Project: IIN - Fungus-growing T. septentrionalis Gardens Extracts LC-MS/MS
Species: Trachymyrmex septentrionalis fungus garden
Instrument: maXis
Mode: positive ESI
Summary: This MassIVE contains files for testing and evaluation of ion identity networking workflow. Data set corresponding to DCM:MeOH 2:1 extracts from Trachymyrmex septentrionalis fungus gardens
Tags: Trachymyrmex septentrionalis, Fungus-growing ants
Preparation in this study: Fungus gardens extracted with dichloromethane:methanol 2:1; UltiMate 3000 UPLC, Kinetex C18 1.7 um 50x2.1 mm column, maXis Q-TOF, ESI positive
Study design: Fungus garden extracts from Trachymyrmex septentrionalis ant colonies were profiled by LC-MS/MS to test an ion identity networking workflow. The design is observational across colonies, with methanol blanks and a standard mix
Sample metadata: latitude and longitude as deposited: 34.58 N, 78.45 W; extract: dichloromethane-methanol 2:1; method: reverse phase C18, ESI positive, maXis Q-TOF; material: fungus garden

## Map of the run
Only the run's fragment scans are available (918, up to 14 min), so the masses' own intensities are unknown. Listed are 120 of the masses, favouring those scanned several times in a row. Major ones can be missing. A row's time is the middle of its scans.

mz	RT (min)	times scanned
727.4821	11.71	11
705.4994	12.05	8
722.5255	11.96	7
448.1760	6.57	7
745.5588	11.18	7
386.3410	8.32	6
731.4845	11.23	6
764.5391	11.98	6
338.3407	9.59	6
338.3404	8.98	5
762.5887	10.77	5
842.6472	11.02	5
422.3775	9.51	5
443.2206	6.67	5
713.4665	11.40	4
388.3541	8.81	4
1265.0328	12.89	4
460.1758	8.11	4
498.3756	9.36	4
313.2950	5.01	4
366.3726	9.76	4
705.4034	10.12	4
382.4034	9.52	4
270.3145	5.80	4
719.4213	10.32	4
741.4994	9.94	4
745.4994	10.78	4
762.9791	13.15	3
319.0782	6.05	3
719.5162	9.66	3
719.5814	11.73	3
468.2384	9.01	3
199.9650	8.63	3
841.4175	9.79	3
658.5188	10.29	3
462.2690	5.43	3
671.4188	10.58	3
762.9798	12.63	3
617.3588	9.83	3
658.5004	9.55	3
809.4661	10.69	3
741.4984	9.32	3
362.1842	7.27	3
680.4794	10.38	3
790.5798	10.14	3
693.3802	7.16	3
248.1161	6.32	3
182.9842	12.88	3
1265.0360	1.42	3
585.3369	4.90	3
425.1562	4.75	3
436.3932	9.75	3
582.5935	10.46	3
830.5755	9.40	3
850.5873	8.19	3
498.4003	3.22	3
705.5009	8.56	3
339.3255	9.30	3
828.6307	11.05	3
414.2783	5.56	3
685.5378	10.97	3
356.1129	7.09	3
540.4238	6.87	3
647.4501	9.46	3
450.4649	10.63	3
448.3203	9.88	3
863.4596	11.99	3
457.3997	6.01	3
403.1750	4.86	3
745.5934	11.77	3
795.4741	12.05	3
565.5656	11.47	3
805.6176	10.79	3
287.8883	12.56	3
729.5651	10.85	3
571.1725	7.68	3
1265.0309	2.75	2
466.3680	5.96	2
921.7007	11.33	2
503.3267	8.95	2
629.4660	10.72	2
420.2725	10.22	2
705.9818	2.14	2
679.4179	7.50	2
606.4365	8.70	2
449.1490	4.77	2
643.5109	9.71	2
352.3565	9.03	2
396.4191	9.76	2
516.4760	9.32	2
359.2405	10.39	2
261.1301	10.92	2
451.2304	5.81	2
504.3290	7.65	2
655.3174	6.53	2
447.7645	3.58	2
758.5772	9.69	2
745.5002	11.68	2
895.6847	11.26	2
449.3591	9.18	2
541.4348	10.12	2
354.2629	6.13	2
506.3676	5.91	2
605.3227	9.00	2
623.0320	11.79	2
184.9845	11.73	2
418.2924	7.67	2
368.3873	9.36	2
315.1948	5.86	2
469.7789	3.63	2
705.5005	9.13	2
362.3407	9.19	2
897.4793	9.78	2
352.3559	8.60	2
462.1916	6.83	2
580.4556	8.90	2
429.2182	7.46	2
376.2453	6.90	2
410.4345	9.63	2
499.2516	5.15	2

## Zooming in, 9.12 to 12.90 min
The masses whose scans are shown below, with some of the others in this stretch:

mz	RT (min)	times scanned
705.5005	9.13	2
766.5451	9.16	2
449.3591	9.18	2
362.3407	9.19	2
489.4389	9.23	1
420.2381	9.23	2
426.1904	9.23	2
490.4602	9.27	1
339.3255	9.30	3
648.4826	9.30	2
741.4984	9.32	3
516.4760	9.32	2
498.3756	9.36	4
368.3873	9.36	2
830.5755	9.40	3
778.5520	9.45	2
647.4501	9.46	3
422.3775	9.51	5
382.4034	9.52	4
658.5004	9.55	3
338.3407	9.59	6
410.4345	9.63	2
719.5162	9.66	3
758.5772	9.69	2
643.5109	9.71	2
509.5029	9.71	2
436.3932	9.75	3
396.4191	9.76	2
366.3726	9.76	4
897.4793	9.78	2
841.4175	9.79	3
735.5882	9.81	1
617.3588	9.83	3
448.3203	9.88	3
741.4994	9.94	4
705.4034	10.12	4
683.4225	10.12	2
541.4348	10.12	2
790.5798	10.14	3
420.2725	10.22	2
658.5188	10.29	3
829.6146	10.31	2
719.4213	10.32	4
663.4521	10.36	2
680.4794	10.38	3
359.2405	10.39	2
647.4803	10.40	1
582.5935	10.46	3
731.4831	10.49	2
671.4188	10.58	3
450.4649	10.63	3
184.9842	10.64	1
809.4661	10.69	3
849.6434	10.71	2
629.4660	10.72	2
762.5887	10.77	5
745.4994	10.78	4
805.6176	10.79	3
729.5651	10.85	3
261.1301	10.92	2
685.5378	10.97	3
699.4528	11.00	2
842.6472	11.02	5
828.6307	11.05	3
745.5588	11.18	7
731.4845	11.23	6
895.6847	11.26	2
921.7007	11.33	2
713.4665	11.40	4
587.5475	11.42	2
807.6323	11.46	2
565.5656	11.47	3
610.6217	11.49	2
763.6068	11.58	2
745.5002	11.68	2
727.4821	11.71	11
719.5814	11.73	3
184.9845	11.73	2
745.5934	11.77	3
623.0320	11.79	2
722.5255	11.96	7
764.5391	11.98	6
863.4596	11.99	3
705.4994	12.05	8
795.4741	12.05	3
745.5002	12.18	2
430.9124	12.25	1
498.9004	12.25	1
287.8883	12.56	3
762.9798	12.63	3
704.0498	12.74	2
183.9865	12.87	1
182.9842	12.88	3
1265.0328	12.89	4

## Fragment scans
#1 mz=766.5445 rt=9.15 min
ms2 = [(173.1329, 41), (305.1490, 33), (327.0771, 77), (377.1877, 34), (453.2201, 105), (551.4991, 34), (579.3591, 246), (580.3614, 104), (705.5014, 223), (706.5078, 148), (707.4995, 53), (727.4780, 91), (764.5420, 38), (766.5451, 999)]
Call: By mass alone: 173.1329 C13H17+.

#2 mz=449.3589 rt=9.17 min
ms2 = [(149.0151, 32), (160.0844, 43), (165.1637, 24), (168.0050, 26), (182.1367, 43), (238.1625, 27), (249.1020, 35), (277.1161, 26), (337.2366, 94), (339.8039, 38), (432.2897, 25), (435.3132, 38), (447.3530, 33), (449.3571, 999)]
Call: Tentative composition C26H50NaO4+. Another ion of the same compound would help confirm this.

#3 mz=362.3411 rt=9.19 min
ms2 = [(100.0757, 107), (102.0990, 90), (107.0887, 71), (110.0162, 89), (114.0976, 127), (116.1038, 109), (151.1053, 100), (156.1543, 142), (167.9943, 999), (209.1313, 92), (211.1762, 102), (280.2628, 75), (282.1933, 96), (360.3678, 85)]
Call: Tentative composition C22H45NNaO+. Another ion of the same compound would help confirm this. Some main peaks are unassigned, so the spectrum may be mixed.

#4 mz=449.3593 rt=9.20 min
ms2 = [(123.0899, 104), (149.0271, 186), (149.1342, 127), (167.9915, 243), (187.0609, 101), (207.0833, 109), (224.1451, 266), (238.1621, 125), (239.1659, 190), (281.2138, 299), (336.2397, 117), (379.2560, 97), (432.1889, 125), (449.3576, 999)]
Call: Tentative composition C26H50NaO4+. Another ion of the same compound would help confirm this. Some main peaks are unassigned, so the spectrum may be mixed.

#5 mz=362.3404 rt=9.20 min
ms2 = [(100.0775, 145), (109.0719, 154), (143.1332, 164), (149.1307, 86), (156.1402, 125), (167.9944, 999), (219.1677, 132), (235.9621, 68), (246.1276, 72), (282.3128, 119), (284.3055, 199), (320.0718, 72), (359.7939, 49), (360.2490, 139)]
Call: Tentative composition C24H44NO+. Some main peaks are unassigned, so the spectrum may be mixed.

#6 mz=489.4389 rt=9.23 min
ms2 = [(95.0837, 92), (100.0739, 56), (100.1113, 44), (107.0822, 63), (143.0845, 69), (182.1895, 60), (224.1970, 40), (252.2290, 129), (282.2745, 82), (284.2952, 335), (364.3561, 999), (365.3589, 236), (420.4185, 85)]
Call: Tentative formulas, best first: C31H57N2O2+, score 0.21.

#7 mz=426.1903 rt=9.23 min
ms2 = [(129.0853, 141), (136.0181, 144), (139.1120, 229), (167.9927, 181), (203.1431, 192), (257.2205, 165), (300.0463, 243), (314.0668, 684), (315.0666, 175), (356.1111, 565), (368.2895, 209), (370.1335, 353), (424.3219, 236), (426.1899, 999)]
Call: No annotation.

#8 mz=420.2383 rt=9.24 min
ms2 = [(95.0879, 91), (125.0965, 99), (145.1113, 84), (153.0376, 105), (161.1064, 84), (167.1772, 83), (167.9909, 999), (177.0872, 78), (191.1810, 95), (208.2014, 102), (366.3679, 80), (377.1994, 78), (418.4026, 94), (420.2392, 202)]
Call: Tentative composition C24H38NOS2+. This scan alone may not settle the call.

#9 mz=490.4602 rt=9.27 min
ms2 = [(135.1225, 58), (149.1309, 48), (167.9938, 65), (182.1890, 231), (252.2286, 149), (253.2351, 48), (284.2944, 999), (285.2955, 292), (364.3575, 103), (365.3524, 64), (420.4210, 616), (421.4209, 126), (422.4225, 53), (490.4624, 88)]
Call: Tentative formulas, best first: C32H60NO2+, score 0.61. Under C32H60NO2+: fragment formulas: 420.4210 C28H54NO+, 364.3575 C24H46NO+, 284.2944 C18H38NO+, 182.1890 C12H24N+.

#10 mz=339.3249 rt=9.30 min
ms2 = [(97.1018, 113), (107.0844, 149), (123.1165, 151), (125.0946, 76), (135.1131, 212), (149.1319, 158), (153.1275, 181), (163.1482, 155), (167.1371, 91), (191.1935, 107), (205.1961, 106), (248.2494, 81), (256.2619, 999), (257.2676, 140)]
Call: Tentative composition C22H43O2+. Some main peaks are unassigned, so the spectrum may be mixed.

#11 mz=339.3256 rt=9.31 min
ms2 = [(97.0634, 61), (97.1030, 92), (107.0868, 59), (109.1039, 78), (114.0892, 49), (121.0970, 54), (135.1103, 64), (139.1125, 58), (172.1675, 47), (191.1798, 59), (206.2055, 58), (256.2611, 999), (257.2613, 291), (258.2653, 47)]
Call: Tentative composition C22H43O2+. This scan alone may not settle the call. Some main peaks are unassigned, so the spectrum may be mixed.

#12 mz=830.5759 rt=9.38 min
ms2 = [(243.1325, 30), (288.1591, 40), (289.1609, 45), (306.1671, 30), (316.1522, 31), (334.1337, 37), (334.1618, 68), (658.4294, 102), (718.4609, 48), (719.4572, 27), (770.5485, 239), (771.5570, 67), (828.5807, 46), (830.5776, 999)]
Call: No confident match or formula.

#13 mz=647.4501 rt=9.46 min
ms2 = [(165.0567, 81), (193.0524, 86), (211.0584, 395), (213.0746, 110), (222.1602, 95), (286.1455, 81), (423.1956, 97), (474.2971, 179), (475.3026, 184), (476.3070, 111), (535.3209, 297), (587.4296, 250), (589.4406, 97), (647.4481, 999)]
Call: Mass differences fit C2H4O2 to 587.4296.

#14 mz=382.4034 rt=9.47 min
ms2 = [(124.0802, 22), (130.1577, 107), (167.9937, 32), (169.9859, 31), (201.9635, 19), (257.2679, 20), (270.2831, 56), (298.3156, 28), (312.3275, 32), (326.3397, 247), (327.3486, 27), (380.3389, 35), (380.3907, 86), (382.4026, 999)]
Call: Tentative composition C25H52NO+. Confidence 0.84. Class: Fatty Acyls.
Assigned peaks:
  130.1577: C8H20N+
  312.3275: C20H42NO+ (C5H10 lost)
  326.3397: C21H44NO+ (C4H8 lost)
  382.4026: precursor

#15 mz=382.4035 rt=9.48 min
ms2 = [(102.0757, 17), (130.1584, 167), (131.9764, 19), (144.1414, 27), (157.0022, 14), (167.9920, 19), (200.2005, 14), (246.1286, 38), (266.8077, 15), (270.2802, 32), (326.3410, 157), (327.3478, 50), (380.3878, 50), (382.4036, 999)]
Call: Tentative composition C25H52NO+. Confidence 0.84.
Assigned peaks:
  130.1584: C8H20N+
  200.2005: C12H26NO+ (C13H26 lost)
  270.2802: C17H36NO+ (C8H16 lost)
  326.3410: C21H44NO+ (C4H8 lost)
  382.4036: precursor

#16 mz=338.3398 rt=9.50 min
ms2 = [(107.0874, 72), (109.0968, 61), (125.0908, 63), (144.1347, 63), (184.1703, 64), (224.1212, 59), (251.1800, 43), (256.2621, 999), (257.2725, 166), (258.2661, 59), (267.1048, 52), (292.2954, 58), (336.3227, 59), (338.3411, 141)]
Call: Ion C22H44NO+, likely [M+H]+ of C22H43NO; structure open. This scan alone may not settle the call. Confidence 0.79.
Assigned peaks:
  184.1703: C11H22NO+ (C11H22 lost)
  256.2621: C16H34NO+ (C6H10 lost)
  338.3411: precursor

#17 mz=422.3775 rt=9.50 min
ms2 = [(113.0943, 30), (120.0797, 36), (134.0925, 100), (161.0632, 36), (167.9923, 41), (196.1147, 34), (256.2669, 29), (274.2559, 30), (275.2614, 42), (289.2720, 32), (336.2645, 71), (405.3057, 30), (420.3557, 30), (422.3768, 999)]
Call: The ion is C30H48N+. This scan alone may not settle the call.

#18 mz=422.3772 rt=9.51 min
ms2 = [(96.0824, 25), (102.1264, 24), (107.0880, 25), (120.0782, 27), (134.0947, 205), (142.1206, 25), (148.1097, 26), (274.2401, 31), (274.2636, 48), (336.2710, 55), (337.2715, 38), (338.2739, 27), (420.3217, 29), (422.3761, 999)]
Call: Tentative composition C30H48N+.

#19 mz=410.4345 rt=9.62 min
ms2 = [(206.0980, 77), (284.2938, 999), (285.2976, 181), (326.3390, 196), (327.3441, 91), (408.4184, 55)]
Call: Ion C27H56NO+, likely [M+H]+ of C27H55NO; structure open. Confidence 0.97. Class: Fatty Acyls.
Possible structures for C27H55NO [M+H]+ (probability):
  N-nonyloctadecanamide, CCCCCCCCCCCCCCCCCC(=O)NCCCCCCCCC: 0.14
  N-(7-methyloctyl)octadecanamide, CCCCCCCCCCCCCCCCCC(=O)NCCCCCCC(C)C: 0.04
  not listed: 0.82
Assigned peaks:
  284.2938: C18H38NO+ (C9H18 lost)
  326.3390: C21H44NO+ (C6H12 lost)

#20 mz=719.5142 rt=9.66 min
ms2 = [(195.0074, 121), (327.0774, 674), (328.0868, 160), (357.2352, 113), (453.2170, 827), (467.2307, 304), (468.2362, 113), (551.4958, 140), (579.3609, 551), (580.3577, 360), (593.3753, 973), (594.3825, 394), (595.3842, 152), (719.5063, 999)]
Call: Tentative formulas, best first: C39H77O7P2+, score 0.14.

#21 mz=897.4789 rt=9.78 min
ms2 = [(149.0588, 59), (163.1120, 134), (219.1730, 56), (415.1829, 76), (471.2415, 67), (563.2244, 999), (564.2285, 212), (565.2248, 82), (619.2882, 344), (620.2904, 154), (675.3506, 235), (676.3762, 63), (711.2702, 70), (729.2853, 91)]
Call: Tentative composition C53H69O12+. Confidence 0.57.
Possible structures for C53H68O12 [M+H]+ (probability):
  CC(C)(C)c1cc(CCC(=O)OCC(COC(=O)CCc2ccc(O)cc2)(COC(=O)CCc2ccc(O)cc2)COC(=O)CCc2cc(C(C)(C)C)c(O)c(C(C)(C)C)c2)ccc1O (in silico): 0.14
  not listed: 0.86
Assigned peaks:
  149.0588: C9H9O2+
  163.1120: C11H15O+
  219.1730: C15H23O+
  415.1829: C16H31O12+
  563.2244: C32H35O9+
  619.2882: C36H43O9+
  675.3506: C40H51O9+
  729.2853: C41H45O12+ (C12H24 lost)

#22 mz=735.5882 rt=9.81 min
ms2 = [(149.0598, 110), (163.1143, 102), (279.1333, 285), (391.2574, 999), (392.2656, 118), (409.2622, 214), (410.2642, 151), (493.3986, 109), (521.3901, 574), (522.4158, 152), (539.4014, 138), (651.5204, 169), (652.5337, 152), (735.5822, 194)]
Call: Tentative formulas, best first: C43H79N2O7+, score 0.12.

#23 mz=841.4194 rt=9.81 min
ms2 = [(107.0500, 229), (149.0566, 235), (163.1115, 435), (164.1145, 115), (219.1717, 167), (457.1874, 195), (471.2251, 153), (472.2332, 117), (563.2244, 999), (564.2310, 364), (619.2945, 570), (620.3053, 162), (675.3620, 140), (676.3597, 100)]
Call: Tentatively CC(C)(C)c1cc(CCC(=O)OCC(COC(=O)CCc2ccc(O)cc2)(COC(=O)CCc2ccc(O)cc2)COC(=O)CCc2ccc(O)cc2)cc(C(C)(C)C)c1O (C49H60O12, [M+H]+). Confidence 0.59. Class: Carboxylic acids and derivatives.
Possible structures for C49H60O12 [M+H]+ (probability):
  CC(C)(C)c1cc(CCC(=O)OCC(COC(=O)CCc2ccc(O)cc2)(COC(=O)CCc2ccc(O)cc2)COC(=O)CCc2ccc(O)cc2)cc(C(C)(C)C)c1O: 0.59
  not listed: 0.41
Assigned peaks:
  107.0500: C7H7O+
  163.1115: C11H15O+
  457.1874: C25H29O8+
  471.2251: C23H35O10+
  563.2244: C32H35O9+
  619.2945: C36H43O9+
  675.3620: C44H51O6+ (C5H10O6 lost)

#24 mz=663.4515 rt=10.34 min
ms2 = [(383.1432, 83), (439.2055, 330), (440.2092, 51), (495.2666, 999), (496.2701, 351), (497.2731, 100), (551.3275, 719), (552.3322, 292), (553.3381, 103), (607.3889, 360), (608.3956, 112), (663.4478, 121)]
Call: C42H63O4P, seen as [M+H]+. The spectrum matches Tris(2,4-di-tert-butylphenyl)phosphate, CC(C)(C)c1ccc(OP(=O)(Oc2ccc(C(C)(C)C)cc2C(C)(C)C)Oc2ccc(C(C)(C)C)cc2C(C)(C)C)c(C(C)(C)C)c1 (MSI level 2). Stereochemistry is not determined. Compound class: Organic phosphoric acids and derivatives.
Assigned peaks:
  383.1432: C22H24O4P+
  439.2055: C26H32O4P+
  495.2666: C30H40O4P+ (C12H24 lost)
  551.3275: C34H48O4P+ (C8H16 lost)
  607.3889: C38H56O4P+ (C4H8 lost)
  663.4478: precursor

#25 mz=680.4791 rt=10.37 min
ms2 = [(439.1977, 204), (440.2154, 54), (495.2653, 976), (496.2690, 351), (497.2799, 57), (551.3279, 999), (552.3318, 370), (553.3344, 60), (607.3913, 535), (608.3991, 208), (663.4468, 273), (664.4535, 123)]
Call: Appears at about the same time as scan 24, and together they fit one molecule, C42H63O4P, as [M+H]+ there and [M+NH4]+ here. [M+NH4]+ of C42H63O4P, probably Tris(2,4-di-tert-butylphenyl)phosphate, CC(C)(C)c1ccc(OP(=O)(Oc2ccc(C(C)(C)C)cc2C(C)(C)C)Oc2ccc(C(C)(C)C)cc2C(C)(C)C)c(C(C)(C)C)c1. Confidence 0.79. Class: Organic phosphoric acids and derivatives.
Possible structures for C42H63O4P [M+NH4]+ (probability):
  Tris(2,4-di-tert-butylphenyl)phosphate, CC(C)(C)c1ccc(OP(=O)(Oc2ccc(C(C)(C)C)cc2C(C)(C)C)Oc2ccc(C(C)(C)C)cc2C(C)(C)C)c(C(C)(C)C)c1: 0.79
  not listed: 0.21
Assigned peaks:
  495.2653: C30H40O4P+ (C12H27N lost)
  497.2799: C30H42O4P+ (C12H25N lost)
  551.3279: C34H48O4P+ (C8H19N lost)
  607.3913: C38H56O4P+ (C4H11N lost)
  664.4535: C41H63NO4P+ (CH4 lost)

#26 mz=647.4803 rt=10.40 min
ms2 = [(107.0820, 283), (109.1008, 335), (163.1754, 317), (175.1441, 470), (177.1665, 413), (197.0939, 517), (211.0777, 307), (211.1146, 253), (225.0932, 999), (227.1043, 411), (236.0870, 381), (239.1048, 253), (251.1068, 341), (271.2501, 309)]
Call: By mass alone: 109.1008 C8H13+.

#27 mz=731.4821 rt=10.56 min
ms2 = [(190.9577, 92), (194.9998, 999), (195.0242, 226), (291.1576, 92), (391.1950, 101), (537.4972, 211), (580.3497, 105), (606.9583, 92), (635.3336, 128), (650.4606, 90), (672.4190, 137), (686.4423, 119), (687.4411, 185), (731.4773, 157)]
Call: Tentative composition C37H73NaO10P+.

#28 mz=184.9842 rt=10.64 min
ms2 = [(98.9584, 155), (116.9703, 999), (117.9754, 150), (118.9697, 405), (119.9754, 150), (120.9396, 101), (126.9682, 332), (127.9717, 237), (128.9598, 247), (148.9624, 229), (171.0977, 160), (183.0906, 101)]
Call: Likely inorganic or metal-containing ion. Confidence 0.80.

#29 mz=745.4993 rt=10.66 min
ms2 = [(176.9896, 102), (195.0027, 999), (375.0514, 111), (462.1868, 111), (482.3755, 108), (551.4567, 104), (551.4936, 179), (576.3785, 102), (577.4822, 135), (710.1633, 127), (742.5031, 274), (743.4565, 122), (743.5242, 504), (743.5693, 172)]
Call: Tentative composition C38H75NaO10P+.
Assigned peaks:
  195.0027: C3H9NaO6P+

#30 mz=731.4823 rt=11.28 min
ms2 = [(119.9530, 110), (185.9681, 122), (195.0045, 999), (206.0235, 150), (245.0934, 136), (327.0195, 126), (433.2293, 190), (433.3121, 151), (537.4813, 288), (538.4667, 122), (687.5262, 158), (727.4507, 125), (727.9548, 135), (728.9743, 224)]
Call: Tentative composition C37H73NaO10P+.
Assigned peaks:
  433.2293: C19H39NaO7P+
  433.3121: C23H45O7+

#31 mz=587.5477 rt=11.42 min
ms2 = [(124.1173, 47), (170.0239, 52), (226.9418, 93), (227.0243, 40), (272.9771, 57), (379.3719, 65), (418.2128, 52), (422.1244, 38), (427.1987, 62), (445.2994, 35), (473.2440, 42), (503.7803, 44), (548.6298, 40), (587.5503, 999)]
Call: The ion is C36H72N2NaO2+. Another ion of the same compound would help confirm this.

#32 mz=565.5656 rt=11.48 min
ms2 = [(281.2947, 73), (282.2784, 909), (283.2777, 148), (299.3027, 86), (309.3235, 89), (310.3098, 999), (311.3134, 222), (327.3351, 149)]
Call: [M+H]+ of C36H72N2O2; probably N-[2-(hexadecanoylamino)ethyl]octadecanamide, CCCCCCCCCCCCCCCCCC(=O)NCCNC(=O)CCCCCCCCCCCCCCC or a near isomer. Confidence 0.73. Class: Fatty Acyls. This scan alone may not settle the call.
Assigned peaks:
  281.2947: C18H37N2+
  282.2784: C18H36NO+
  310.3098: C20H40NO+
  327.3351: C20H43N2O+

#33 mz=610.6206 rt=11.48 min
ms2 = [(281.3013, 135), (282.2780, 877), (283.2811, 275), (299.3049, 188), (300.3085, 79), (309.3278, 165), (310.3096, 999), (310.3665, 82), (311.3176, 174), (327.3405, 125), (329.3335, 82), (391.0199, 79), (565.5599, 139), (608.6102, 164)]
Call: Mass differences fit C2H7N to 565.5599. Tentative formulas, best first: C38H80N3O2+, score 0.11.

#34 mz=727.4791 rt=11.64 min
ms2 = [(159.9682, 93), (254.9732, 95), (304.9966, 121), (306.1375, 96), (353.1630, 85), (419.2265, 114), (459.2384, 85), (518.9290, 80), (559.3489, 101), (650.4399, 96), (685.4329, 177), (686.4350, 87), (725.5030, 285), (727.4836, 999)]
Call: Mass differences fit C3H6 to 685.4329.

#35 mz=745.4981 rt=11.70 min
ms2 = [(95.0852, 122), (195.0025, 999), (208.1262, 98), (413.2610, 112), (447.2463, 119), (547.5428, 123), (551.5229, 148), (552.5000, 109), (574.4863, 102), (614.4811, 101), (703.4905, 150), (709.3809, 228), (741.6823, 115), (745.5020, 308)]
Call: Tentative composition C38H75NaO10P+.
Assigned peaks:
  95.0852: C7H11+
  195.0025: C3H9NaO6P+
  447.2463: C20H41NaO7P+
  745.5020: precursor

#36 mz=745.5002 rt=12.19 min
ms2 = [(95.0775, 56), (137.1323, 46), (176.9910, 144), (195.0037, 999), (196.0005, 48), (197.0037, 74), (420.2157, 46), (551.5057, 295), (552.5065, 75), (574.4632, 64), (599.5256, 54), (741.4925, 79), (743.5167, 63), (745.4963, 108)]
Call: Tentative composition C38H75NaO10P+.
Assigned peaks:
  137.1323: C10H17+
  176.9910: C3H7NaO5P+
  551.5057: C35H67O4+ (C3H8NaO6P lost)
  599.5256: C36H71O6+ (C2H4NaO4P lost)
  745.4963: precursor

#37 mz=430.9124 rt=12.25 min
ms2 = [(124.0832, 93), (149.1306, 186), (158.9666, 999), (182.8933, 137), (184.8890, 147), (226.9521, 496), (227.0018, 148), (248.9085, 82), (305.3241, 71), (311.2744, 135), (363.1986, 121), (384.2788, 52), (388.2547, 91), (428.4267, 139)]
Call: Likely salt cluster ion. This scan alone may not settle the call. Confidence 0.78.

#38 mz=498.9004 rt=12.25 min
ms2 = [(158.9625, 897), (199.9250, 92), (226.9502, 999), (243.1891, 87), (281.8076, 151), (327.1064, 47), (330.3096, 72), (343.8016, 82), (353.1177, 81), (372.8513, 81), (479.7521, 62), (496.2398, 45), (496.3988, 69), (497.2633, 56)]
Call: Likely salt cluster ion. This scan alone may not settle the call. Confidence 0.78.

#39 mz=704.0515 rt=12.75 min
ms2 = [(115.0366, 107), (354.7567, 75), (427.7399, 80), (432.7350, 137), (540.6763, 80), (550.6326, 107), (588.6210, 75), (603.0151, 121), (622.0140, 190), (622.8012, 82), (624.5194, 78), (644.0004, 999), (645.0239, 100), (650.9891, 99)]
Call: Tentative formulas, best first: C18H21F3N3O23+, score 0.99. If right, neutral C18H20F3N3O23, [M+H]+.

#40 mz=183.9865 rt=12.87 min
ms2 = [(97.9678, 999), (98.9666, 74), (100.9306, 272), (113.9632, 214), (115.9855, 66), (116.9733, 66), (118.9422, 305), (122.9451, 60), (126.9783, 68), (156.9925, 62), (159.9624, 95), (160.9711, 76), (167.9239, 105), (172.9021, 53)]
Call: Likely inorganic or metal-containing ion. Confidence 0.80.

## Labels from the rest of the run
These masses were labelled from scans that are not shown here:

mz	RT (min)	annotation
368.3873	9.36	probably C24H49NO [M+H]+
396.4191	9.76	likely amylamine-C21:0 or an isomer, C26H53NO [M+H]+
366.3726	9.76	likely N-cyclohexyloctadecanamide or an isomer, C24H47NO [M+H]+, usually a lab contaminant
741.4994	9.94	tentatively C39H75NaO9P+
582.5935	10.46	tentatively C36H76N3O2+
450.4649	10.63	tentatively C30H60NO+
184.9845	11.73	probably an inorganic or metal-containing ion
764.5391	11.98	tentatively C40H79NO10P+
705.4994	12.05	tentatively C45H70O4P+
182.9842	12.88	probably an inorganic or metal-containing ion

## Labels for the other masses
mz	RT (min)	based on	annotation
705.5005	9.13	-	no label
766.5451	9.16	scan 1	no label
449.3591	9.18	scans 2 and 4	tentatively C26H50NaO4+
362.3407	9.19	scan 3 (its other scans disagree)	tentatively C22H45NNaO+ (the spectrum may be mixed)
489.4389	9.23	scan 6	no label
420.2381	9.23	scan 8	tentatively C24H38NOS2+
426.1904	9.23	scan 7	no label
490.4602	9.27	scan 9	no label
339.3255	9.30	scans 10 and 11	tentatively C22H43O2+ (the spectrum may be mixed)
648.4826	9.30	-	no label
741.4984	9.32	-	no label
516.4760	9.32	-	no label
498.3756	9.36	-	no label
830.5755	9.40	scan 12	no label
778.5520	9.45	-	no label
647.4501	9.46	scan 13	no label
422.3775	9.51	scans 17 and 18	probably C30H48N+
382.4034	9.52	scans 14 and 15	tentatively C25H52NO+
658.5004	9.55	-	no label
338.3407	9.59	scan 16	probably C22H43NO [M+H]+
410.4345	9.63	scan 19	probably C27H55NO [M+H]+
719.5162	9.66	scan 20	no label
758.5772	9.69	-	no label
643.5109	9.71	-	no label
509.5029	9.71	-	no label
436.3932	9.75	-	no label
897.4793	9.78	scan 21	tentatively C53H69O12+
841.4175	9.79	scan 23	tentatively CC(C)(C)c1cc(CCC(=O)OCC(COC(=O)CCc2ccc(O)cc2)(COC(=O)CCc2ccc(O)cc2)COC(=O)CCc2ccc(O)cc2)cc(C(C)(C)C)c1O, C49H60O12 [M+H]+, usually a lab contaminant
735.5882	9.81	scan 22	no label
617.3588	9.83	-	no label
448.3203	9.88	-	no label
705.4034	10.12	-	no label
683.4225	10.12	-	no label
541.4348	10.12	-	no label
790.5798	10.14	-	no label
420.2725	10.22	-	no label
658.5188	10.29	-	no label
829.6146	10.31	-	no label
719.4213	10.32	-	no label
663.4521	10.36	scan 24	putatively Tris(2,4-di-tert-butylphenyl)phosphate, C42H63O4P [M+H]+, usually a lab contaminant
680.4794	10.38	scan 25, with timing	probably [M+NH4]+ of the molecule that gives 663.4521 (putatively Tris(2,4-di-tert-butylphenyl)phosphate), usually a lab contaminant
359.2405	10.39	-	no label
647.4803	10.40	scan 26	no label
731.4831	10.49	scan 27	tentatively C37H73NaO10P+
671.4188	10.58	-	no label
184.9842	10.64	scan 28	probably an inorganic or metal-containing ion
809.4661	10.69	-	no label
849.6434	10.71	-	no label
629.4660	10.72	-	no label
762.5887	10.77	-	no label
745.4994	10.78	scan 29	tentatively C38H75NaO10P+
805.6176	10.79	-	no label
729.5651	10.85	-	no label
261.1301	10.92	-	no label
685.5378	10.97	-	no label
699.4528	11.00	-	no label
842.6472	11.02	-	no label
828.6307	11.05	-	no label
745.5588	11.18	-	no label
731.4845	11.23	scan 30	tentatively C37H73NaO10P+
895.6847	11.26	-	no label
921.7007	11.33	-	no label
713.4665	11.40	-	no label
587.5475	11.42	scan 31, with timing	probably [M+Na]+ of the molecule that gives 565.5656 (likely N-[2-(hexadecanoylamino)ethyl]octadecanamide or an isomer), usually a lab contaminant
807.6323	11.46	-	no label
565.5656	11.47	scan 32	likely N-[2-(hexadecanoylamino)ethyl]octadecanamide or an isomer, C36H72N2O2 [M+H]+, usually a lab contaminant
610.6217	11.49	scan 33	no label
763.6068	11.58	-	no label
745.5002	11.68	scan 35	tentatively C38H75NaO10P+
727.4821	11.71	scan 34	no label
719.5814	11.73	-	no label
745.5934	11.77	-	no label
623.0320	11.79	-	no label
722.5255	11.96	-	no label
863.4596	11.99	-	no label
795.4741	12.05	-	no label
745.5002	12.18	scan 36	tentatively C38H75NaO10P+
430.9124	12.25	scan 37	probably a salt cluster ion
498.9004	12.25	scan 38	probably a salt cluster ion
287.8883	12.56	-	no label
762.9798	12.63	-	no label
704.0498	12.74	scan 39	no label
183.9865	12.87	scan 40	probably an inorganic or metal-containing ion
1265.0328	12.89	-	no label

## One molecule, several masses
- At 10.36 min, 2 masses probably come from one molecule, putatively Tris(2,4-di-tert-butylphenyl)phosphate (C42H63O4P), usually a lab contaminant: 663.4521 [M+H]+ and 680.4794 [M+NH4]+.
- At 11.47 min, 2 masses probably come from one molecule, likely N-[2-(hexadecanoylamino)ethyl]octadecanamide or an isomer (C36H72N2O2), usually a lab contaminant: 565.5656 [M+H]+ and 587.5475 [M+Na]+.